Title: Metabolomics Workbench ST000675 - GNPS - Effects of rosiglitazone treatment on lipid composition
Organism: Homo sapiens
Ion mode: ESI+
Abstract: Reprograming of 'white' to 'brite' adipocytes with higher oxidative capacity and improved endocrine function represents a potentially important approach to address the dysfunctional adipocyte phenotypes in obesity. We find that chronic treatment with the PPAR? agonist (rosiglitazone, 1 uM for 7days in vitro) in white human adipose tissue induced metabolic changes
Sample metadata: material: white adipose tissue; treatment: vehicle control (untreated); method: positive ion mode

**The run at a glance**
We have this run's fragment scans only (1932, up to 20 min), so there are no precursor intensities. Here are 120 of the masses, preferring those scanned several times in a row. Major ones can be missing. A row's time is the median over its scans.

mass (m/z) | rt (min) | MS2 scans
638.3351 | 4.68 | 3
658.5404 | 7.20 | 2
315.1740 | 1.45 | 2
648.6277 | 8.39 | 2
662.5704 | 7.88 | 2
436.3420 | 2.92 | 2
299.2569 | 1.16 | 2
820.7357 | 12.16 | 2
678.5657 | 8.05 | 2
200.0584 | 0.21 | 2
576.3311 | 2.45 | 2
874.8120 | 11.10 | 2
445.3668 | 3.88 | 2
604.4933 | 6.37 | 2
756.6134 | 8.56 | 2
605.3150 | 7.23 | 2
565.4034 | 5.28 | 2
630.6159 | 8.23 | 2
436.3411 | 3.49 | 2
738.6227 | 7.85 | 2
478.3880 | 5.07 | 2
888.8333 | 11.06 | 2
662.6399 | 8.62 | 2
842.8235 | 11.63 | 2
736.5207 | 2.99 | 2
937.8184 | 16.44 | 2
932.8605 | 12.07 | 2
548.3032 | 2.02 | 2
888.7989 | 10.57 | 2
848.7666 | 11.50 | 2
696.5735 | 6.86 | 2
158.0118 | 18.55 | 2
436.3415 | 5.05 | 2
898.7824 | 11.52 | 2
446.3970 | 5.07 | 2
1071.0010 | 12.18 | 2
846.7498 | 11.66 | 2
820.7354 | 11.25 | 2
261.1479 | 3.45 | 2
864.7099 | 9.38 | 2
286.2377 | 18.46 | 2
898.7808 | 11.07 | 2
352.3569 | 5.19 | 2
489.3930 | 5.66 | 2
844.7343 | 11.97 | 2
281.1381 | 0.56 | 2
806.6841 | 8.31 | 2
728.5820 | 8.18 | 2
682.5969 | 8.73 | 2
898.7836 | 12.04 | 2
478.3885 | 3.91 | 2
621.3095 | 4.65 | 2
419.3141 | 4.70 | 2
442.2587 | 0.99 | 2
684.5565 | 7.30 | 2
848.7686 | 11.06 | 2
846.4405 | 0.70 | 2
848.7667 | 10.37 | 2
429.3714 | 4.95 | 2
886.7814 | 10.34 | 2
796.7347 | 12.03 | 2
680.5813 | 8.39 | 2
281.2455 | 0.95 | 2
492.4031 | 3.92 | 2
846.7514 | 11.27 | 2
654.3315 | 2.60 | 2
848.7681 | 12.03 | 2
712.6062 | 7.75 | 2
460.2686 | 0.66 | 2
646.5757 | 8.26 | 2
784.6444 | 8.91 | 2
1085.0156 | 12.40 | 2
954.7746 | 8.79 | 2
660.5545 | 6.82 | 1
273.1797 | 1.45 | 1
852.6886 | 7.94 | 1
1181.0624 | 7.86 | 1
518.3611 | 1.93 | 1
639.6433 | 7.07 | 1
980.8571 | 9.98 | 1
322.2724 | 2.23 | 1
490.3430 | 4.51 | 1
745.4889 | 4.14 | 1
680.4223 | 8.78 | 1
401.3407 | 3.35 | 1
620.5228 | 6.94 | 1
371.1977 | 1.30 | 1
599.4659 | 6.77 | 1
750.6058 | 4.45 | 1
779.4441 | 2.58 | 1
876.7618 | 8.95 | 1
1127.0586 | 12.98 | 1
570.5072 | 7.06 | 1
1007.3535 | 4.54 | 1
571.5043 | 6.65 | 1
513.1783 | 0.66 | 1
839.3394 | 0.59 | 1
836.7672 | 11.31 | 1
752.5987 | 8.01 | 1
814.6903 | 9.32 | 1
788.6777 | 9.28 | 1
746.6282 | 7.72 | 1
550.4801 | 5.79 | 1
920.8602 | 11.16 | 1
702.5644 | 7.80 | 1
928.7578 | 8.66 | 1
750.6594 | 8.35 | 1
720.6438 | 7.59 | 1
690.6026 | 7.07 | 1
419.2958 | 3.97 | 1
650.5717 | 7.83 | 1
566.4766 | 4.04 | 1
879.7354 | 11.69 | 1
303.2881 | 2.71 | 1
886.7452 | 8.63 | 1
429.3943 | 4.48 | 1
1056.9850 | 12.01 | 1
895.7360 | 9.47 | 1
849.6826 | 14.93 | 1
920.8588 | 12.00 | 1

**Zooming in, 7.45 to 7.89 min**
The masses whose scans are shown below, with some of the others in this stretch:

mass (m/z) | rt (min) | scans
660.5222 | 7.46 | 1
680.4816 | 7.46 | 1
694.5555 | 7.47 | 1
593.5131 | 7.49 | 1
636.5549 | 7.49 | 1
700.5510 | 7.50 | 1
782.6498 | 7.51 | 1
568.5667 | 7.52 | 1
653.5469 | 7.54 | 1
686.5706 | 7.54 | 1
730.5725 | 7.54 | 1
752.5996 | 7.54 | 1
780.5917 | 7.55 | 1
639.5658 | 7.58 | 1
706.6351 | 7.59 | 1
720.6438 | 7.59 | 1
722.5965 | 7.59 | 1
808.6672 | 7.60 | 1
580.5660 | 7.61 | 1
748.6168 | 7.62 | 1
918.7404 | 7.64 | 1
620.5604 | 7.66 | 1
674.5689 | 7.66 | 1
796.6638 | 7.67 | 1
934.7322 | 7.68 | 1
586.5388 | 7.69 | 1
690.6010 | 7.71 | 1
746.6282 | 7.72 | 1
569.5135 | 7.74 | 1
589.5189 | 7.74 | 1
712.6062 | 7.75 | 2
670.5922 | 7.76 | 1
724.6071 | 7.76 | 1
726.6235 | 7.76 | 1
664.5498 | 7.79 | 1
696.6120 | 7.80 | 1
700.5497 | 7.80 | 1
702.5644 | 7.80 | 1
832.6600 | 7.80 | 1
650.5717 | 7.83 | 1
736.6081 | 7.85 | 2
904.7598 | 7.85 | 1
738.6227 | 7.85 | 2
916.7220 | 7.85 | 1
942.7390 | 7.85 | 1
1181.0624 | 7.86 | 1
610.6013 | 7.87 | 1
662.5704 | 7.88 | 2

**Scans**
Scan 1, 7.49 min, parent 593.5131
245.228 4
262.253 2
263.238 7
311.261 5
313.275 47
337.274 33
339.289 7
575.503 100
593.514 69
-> C37H69O5+; most likely C37H68O5 as [M+H]+. No structure assigned. Class: Glycerolipids.
Peak assignments: 593.514 = precursor; 575.503 = C37H67O4+; 339.289 = C21H39O3+; 337.274 = C21H37O3+; 313.275 = C19H37O3+; 263.238 = C18H31O+; 245.228 = C18H29+

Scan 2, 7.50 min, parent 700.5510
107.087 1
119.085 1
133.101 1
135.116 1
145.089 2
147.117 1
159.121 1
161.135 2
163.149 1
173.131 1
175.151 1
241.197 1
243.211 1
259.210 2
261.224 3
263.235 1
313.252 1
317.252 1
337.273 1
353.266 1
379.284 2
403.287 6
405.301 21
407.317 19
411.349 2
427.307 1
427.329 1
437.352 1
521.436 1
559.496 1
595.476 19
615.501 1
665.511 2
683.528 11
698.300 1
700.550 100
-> Precursor loses NH3 to 683.528. Fragments with one fitting formula: 119.085 C9H11+. Formula candidates: C40H78NO6S+, score 0.15. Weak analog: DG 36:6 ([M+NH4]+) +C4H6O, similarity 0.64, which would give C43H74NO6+.

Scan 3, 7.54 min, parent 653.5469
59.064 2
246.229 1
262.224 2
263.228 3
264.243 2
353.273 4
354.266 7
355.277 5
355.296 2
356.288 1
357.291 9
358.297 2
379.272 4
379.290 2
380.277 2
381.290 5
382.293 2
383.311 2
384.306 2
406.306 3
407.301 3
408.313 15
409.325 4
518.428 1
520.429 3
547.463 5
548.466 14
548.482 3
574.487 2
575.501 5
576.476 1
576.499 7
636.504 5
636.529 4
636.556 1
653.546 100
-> Precursor loses C6H6 to 575.501.

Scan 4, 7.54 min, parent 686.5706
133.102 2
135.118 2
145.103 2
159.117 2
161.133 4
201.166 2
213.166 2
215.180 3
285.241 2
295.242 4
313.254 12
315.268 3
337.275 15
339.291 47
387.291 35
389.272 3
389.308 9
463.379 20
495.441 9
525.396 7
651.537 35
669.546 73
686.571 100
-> The fragments point to diacylglycerol: DG 18:1_22:5, C43H72O5, [M+NH4]+.
Peak assignments: 686.571 = precursor; 669.546 = C43H73O5+; 651.537 = C43H71O4+; 495.441 = C31H59O4+; 463.379 = C29H51O4+; 389.308 = C25H41O3+; 387.291 = C25H39O3+; 339.291 = C21H39O3+; 337.275 = C21H37O3+; 315.268 = C22H35O+; 313.254 = C22H33O+; 295.242 = C22H31+; 161.133 = C12H17+

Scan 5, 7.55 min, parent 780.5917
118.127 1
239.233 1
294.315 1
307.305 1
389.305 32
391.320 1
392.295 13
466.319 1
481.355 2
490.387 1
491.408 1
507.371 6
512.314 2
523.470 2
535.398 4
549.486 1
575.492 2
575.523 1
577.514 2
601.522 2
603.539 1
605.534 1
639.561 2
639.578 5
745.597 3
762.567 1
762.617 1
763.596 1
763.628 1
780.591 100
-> C45H83NO7P+; most likely C45H82NO7P as [M+H]+. No structure assigned. Class: Glycerophospholipids.
Peak assignments: 780.591 = precursor; 523.470 = C33H63O4+; 512.314 = C27H47NO6P+; 490.387 = C30H52NO4+; 389.305 = C25H41O3+

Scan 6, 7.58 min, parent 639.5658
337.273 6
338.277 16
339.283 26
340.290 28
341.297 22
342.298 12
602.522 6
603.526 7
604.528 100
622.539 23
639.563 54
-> Composition C38H75N2O5+; not identified further. Another ion of the same compound would help confirm this.
Peak assignments: 639.563 = precursor; 622.539 = C38H72NO5+; 604.528 = C38H70NO4+; 342.298 = C20H40NO3+; 341.297 = C23H37N2+; 337.273 = C21H37O3+

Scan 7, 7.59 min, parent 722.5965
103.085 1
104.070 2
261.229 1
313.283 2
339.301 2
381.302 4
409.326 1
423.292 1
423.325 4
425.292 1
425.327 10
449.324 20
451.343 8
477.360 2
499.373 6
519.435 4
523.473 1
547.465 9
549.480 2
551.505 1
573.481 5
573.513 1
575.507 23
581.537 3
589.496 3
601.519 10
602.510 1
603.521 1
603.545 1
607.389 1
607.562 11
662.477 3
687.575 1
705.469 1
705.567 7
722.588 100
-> Ion formula probably C43H80NO7+.
Peak assignments: 722.588 = precursor; 705.567 = C43H77O7+; 607.562 = C39H75O4+; 601.519 = C39H69O4+; 589.496 = C41H65O2+; 551.505 = C35H67O4+; 523.473 = C33H63O4+; 477.360 = C29H49O5+; 451.343 = C27H47O5+; 449.324 = C27H45O5+; 425.327 = C25H45O5+; 425.292 = C24H41O6+; 381.302 = C23H41O4+

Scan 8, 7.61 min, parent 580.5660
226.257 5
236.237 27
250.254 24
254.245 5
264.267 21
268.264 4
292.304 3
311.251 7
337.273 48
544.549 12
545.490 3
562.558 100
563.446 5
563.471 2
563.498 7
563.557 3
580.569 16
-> C37H74NO3+; most likely C37H73NO3 as [M+H]+. No structure assigned. Class: Sphingolipids.
Peak assignments: 580.569 = precursor; 562.558 = C37H72NO2+; 544.549 = C37H70NO+; 268.264 = C17H34NO+; 264.267 = C18H34N+; 250.254 = C17H32N+; 236.237 = C16H30N+

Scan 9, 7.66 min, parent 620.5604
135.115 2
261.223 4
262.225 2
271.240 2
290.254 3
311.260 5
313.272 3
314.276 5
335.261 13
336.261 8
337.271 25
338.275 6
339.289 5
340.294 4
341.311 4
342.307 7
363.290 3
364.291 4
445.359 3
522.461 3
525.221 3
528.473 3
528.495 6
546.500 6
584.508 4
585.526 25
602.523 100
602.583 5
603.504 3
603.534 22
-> C39H74NO4+; most likely C39H70O4 as [M+NH4]+. No structure assigned. Class: Glycerolipids.
Peak assignments: 603.534 = C39H71O4+; 602.523 = C39H70O4+•; 585.526 = C39H69O3+; 528.495 = C32H66NO4+; 339.289 = C21H39O3+; 311.260 = C19H35O3+

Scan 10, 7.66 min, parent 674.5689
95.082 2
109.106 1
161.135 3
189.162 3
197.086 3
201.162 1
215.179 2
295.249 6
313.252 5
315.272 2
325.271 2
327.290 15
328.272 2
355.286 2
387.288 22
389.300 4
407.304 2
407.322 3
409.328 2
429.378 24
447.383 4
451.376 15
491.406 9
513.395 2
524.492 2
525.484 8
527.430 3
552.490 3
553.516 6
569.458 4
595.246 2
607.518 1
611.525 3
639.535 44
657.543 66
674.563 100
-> Level 4: C42H76NO5+.
Peak assignments: 657.543 = C42H73O5+; 639.535 = C42H71O4+; 553.516 = C35H69O4+; 525.484 = C33H65O4+; 451.376 = C28H51O4+; 447.383 = C29H51O3+; 387.288 = C25H39O3+; 327.290 = C20H39O3+; 313.252 = C22H33O+

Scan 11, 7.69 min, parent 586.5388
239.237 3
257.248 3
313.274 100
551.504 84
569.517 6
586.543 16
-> Lipid: DG 16:0_16:0 (C35H68O5, [M+NH4]+).
Peak assignments: 586.543 = precursor; 569.517 = C35H69O5+; 551.504 = C35H67O4+; 313.274 = C19H37O3+

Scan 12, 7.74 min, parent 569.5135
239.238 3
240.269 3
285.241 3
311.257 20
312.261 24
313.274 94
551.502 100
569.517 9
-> Comes out with scan 11, and the two masses fit one molecule, C35H68O5, as [M+NH4]+ there and [M+H]+ here. That would make the ion C35H69O5+.
Peak assignments: 569.517 = precursor; 551.502 = C35H67O4+; 313.274 = C19H37O3+; 311.257 = C19H35O3+

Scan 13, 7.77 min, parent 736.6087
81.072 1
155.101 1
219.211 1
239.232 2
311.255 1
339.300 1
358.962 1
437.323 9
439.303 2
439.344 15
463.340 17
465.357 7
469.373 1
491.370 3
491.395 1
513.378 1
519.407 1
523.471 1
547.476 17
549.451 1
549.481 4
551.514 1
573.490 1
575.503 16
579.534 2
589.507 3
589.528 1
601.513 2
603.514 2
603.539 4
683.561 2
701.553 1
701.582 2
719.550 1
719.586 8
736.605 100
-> Ion formula probably C44H82NO7+.
Peak assignments: 736.605 = precursor; 719.586 = C44H79O7+; 683.561 = C44H75O5+; 603.514 = C42H67O2+; 579.534 = C37H71O4+; 575.503 = C37H67O4+; 573.490 = C37H65O4+; 549.451 = C34H61O5+; 547.476 = C35H63O4+; 523.471 = C33H63O4+; 519.407 = C32H55O5+; 513.378 = C29H53O7+; 491.395 = C27H55O7+; 491.370 = C30H51O5+; 465.357 = C28H49O5+; 463.340 = C28H47O5+; 439.344 = C26H47O5+; 439.303 = C25H43O6+; 437.323 = C26H45O5+; 219.211 = C16H27+

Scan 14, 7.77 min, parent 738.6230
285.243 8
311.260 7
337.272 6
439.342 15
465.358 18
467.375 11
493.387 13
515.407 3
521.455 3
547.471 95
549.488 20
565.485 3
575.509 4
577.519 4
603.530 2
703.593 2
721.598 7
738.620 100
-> Ion formula probably C44H84NO7+.
Peak assignments: 738.620 = precursor; 721.598 = C44H81O7+; 549.488 = C35H65O4+; 547.471 = C35H63O4+; 493.387 = C30H53O5+; 467.375 = C28H51O5+; 465.358 = C28H49O5+; 439.342 = C26H47O5+; 337.272 = C21H37O3+; 285.243 = C17H33O3+

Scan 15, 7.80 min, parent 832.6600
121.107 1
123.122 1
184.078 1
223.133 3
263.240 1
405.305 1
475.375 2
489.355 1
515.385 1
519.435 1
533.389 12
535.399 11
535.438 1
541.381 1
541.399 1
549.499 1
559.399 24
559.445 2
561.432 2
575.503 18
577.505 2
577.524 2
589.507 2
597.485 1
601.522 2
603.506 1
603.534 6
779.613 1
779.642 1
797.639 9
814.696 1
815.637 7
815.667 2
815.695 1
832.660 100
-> Ion formula probably C50H90NO8+.
Peak assignments: 832.660 = precursor; 815.637 = C50H87O8+; 779.613 = C50H83O6+; 603.534 = C39H71O4+; 601.522 = C39H69O4+; 575.503 = C37H67O4+; 561.432 = C31H61O8+; 559.399 = C34H55O6+; 535.399 = C32H55O6+; 475.375 = C30H51O4+; 223.133 = C13H19O3+

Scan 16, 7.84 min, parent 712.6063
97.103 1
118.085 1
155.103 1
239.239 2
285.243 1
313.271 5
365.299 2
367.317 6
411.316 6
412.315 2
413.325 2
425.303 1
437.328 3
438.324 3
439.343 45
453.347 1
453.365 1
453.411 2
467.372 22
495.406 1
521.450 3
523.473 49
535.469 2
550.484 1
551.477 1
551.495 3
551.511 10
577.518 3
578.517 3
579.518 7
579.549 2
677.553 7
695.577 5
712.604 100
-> Ion formula probably C42H82NO7+.
Peak assignments: 712.604 = precursor; 695.577 = C42H79O7+; 578.517 = C36H68NO4+; 577.518 = C37H69O4+; 535.469 = C34H63O4+; 523.473 = C33H63O4+; 467.372 = C28H51O5+; 439.343 = C26H47O5+

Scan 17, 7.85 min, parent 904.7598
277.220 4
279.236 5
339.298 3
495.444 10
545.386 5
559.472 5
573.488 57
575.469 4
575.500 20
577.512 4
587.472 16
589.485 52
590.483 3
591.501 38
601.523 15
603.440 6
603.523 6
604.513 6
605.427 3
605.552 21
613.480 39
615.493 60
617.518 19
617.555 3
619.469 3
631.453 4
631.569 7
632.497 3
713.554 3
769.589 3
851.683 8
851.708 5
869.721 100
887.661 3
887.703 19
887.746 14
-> Ion formula probably C55H102NO8+.
Peak assignments: 869.721 = C55H97O7+; 851.708 = C55H95O6+; 631.569 = C41H75O4+; 617.518 = C39H69O5+; 605.552 = C39H73O4+; 604.513 = C34H70NO7+; 601.523 = C39H69O4+; 591.501 = C37H67O5+; 589.485 = C37H65O5+; 575.500 = C37H67O4+; 573.488 = C37H65O4+; 559.472 = C36H63O4+

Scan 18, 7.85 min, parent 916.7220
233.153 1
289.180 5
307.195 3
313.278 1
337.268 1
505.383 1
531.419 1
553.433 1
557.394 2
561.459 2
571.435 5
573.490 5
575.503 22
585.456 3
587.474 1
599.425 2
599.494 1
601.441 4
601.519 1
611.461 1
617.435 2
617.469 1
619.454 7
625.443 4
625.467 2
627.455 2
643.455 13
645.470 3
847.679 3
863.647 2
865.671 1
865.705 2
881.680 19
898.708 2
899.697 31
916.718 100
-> Ion formula probably C55H98NO9+.
Peak assignments: 916.718 = precursor; 899.697 = C55H95O9+; 898.708 = C55H96NO8+; 881.680 = C55H93O8+; 645.470 = C39H65O7+; 643.455 = C39H63O7+; 625.467 = C36H65O8+; 619.454 = C37H63O7+; 601.519 = C39H69O4+; 585.456 = C37H61O5+; 575.503 = C37H67O4+; 573.490 = C37H65O4+; 571.435 = C36H59O5+; 289.180 = C18H25O3+; 233.153 = C15H21O2+

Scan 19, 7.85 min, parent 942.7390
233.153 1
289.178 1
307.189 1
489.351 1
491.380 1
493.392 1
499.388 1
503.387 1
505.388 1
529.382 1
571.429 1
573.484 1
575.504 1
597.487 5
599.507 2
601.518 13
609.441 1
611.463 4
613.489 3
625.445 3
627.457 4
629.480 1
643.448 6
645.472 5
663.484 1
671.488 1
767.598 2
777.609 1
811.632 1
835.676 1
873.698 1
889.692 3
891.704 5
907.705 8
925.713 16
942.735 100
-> Ion formula probably C57H100NO9+. This scan alone may not settle the call.
Peak assignments: 942.735 = precursor; 925.713 = C57H97O9+; 907.705 = C57H95O8+; 889.692 = C57H93O7+; 835.676 = C54H91O6+; 767.598 = C45H83O9+; 671.488 = C41H67O7+; 663.484 = C39H67O8+; 645.472 = C39H65O7+; 643.448 = C38H61NO7+•; 629.480 = C39H65O6+; 627.457 = C39H63O6+; 625.445 = C39H61O6+; 611.463 = C39H63O5+; 601.518 = C39H69O4+; 599.507 = C39H67O4+; 597.487 = C39H65O4+; 575.504 = C37H67O4+; 573.484 = C37H65O4+; 505.388 = C31H53O5+; 503.387 = C35H51O2+; 489.351 = C37H45+; 307.189 = C18H27O4+; 289.178 = C18H25O3+; 233.153 = C15H21O2+

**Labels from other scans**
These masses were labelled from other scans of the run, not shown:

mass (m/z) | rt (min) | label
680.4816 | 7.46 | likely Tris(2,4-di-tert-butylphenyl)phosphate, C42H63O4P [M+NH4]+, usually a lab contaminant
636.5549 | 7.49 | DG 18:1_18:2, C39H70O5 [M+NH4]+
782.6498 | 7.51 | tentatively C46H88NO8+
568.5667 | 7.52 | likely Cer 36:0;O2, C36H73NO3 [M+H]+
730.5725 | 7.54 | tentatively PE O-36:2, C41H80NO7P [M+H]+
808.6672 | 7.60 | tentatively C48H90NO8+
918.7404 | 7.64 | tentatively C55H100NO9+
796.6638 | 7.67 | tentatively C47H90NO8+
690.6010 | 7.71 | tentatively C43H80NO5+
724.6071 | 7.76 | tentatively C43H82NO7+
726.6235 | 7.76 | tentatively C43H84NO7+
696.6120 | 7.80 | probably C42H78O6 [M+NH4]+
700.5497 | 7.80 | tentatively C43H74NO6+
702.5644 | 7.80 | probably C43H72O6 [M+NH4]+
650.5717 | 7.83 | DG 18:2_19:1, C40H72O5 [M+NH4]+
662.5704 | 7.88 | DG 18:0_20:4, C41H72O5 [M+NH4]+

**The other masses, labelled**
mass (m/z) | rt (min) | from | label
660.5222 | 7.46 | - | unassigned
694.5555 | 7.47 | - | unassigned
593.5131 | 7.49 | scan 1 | probably C37H68O5 [M+H]+
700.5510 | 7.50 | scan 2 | unassigned
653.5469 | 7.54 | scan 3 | unassigned
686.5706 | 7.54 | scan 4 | DG 18:1_22:5, C43H72O5 [M+NH4]+
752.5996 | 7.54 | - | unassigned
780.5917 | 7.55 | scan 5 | probably C45H82NO7P [M+H]+
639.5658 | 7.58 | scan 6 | probably C38H75N2O5+
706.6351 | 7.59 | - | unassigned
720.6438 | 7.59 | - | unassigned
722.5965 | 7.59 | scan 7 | tentatively C43H80NO7+
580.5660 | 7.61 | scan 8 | probably C37H73NO3 [M+H]+
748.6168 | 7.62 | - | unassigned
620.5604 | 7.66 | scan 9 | probably C39H70O4 [M+NH4]+
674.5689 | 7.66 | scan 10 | C42H76NO5+
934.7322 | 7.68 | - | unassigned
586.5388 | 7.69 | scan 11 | DG 16:0_16:0, C35H68O5 [M+NH4]+
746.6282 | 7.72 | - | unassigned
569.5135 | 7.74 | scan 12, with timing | probably [M+H]+ of the molecule that gives 586.5388 (DG 16:0_16:0)
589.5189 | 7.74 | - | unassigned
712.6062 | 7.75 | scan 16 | tentatively C42H82NO7+
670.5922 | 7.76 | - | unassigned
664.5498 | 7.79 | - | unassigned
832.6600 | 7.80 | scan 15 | tentatively C50H90NO8+
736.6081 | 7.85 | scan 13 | tentatively C44H82NO7+
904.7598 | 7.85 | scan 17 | tentatively C55H102NO8+
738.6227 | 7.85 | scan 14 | tentatively C44H84NO7+
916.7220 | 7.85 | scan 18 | tentatively C55H98NO9+
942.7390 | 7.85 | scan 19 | tentatively C57H100NO9+
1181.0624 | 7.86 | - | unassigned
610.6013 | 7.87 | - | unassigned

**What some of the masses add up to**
- At 7.69 min, 2 masses probably come from one molecule, DG 16:0_16:0 (C35H68O5): 586.5388 [M+NH4]+ and 569.5135 [M+H]+.